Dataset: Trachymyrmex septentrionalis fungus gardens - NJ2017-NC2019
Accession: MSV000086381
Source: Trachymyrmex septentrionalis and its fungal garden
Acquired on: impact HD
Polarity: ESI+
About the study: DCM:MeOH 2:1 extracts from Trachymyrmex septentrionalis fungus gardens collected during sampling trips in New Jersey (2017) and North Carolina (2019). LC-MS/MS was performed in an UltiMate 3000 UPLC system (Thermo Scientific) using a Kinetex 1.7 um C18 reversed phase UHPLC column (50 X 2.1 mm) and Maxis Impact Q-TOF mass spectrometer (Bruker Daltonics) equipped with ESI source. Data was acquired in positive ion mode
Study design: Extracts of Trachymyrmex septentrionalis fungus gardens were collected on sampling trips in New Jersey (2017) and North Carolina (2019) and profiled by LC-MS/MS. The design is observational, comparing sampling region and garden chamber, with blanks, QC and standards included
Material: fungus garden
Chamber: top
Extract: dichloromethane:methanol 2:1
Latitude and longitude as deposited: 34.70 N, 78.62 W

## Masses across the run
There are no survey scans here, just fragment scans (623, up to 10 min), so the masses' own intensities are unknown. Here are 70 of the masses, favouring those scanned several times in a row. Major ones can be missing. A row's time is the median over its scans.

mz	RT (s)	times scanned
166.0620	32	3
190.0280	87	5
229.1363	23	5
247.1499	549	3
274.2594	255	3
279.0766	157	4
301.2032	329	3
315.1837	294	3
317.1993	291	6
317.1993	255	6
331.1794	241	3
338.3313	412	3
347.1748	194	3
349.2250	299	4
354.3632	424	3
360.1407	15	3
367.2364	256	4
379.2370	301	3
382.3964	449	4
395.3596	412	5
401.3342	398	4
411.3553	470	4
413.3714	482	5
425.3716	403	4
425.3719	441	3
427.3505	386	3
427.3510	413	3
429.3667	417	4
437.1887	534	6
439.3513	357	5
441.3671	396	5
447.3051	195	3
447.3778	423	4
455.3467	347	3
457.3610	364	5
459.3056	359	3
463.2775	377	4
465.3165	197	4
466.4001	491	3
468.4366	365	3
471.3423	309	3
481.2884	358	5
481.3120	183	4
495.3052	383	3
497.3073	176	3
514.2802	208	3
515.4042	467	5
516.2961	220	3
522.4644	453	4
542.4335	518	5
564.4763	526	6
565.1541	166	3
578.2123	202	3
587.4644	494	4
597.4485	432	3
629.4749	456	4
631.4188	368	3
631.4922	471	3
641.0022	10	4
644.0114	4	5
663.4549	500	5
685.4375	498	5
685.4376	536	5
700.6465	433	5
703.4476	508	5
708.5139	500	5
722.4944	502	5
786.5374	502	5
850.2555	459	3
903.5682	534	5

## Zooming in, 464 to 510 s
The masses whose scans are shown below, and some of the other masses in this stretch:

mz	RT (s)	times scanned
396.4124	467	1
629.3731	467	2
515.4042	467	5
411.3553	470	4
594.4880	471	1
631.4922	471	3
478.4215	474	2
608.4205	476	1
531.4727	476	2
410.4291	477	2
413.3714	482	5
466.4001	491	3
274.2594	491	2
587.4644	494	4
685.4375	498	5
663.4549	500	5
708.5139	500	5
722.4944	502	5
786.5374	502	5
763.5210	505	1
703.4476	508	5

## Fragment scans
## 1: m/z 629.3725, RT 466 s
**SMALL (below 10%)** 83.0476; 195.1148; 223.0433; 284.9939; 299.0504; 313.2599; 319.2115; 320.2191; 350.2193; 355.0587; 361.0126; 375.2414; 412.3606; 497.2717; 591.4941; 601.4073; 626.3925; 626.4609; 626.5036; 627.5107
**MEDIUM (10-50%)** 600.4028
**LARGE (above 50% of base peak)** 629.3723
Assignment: Tentative composition C38H55NaO4P+. This ion alone may not settle the call.

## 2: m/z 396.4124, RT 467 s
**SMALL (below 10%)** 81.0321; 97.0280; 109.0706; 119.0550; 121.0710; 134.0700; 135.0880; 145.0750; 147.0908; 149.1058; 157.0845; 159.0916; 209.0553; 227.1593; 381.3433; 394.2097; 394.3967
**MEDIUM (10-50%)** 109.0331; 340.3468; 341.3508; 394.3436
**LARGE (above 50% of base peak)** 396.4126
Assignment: By mass alone: 159.0916 C10H11N2+, 97.0280 C5H5O2+.

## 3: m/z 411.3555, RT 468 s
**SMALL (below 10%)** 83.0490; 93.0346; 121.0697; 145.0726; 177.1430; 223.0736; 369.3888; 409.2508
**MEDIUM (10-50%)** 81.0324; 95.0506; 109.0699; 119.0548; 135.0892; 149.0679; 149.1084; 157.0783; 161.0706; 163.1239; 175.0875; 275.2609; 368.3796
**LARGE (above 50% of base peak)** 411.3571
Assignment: By mass alone: 161.0706 C9H9N2O+, 83.0490 C5H7O+.

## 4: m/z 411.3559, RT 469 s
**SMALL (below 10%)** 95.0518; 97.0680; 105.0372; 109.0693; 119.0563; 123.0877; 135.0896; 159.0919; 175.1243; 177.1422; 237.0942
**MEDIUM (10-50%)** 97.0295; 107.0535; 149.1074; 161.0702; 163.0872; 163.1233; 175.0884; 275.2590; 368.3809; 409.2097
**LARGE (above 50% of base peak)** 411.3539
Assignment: By mass alone: 163.1233 C10H15N2+, 159.0919 C10H11N2+, 149.1074 C9H13N2+.

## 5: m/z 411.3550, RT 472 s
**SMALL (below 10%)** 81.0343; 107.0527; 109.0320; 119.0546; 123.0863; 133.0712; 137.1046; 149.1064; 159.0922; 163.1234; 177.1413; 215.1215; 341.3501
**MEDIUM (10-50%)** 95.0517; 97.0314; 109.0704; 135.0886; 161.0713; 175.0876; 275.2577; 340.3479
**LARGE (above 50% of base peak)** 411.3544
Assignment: By mass alone: 163.1234 C10H15N2+, 159.0922 C10H11N2+.

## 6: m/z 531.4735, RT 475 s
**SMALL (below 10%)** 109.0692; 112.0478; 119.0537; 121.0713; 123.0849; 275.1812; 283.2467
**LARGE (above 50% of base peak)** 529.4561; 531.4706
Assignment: Tentative formulas, best first: C30H63N2O5+, score 0.16.

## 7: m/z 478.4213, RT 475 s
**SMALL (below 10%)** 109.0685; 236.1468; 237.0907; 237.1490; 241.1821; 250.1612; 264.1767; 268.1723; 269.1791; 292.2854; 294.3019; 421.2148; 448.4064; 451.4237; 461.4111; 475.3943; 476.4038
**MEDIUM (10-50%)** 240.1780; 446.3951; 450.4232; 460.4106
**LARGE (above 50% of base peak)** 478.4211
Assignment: Mass differences fit H2O to 460.4106, CH4O to 446.3951.

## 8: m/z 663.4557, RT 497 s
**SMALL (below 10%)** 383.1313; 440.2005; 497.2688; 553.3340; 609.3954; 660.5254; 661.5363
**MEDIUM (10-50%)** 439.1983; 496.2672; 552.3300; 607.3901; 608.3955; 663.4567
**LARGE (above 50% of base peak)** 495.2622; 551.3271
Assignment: Composition C42H64O4P+; not identified further. A better scan would help confirm this.

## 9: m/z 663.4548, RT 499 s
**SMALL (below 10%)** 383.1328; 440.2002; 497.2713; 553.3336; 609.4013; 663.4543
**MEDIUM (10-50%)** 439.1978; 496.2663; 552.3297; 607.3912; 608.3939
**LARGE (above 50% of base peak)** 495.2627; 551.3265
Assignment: Composition C42H64O4P+; not identified further. A better scan would help confirm this.

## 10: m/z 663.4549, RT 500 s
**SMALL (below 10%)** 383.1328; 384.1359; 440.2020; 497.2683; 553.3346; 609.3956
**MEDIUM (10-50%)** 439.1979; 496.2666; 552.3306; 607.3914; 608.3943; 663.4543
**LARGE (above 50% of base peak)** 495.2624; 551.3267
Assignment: Composition C42H64O4P+; not identified further. A better scan would help confirm this.

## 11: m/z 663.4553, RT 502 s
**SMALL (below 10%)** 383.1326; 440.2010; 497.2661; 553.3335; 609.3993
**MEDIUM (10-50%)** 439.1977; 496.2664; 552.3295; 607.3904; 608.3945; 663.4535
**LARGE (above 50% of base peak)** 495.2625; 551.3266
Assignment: Composition C42H64O4P+; not identified further. A better scan would help confirm this.

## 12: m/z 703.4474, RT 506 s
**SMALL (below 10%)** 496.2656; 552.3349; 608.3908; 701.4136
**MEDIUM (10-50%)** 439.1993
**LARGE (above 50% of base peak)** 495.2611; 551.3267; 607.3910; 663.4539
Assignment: Tentative composition C42H65NaO5P+.
Annotated peaks: 551.3267 C32H49NaO4P+; 607.3910 C38H56O4P+ loss of C4H9NaO; 663.4539 C42H64O4P+ loss of HNaO

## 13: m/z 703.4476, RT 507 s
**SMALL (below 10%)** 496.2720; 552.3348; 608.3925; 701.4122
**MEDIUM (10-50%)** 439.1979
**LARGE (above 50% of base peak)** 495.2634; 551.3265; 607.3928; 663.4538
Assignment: Tentative composition C42H65NaO5P+.
Annotated peaks: 495.2634 C28H41NaO4P+; 551.3265 C32H49NaO4P+; 607.3928 C38H56O4P+ loss of C4H9NaO; 663.4538 C42H64O4P+ loss of HNaO

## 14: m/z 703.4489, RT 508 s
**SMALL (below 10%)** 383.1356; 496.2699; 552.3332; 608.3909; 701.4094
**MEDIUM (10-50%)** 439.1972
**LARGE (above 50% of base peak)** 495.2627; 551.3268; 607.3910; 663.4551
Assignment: Tentative composition C42H65NaO5P+.
Annotated peaks: 495.2627 C28H41NaO4P+; 607.3910 C38H56O4P+ loss of C4H9NaO; 663.4551 C42H64O4P+ loss of HNaO

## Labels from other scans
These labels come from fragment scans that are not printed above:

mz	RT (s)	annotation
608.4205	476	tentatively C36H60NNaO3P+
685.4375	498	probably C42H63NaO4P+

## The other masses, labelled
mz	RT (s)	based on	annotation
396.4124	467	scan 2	unlabelled
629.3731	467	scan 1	tentatively C38H55NaO4P+
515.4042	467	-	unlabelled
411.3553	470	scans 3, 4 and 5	unlabelled
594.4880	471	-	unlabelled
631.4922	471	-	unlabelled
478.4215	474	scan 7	unlabelled
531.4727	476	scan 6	unlabelled
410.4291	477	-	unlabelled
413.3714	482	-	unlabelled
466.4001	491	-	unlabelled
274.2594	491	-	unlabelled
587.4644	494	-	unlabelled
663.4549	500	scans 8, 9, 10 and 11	probably C42H64O4P+
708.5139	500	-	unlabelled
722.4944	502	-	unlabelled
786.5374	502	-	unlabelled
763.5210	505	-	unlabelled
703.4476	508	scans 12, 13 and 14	tentatively C42H65NaO5P+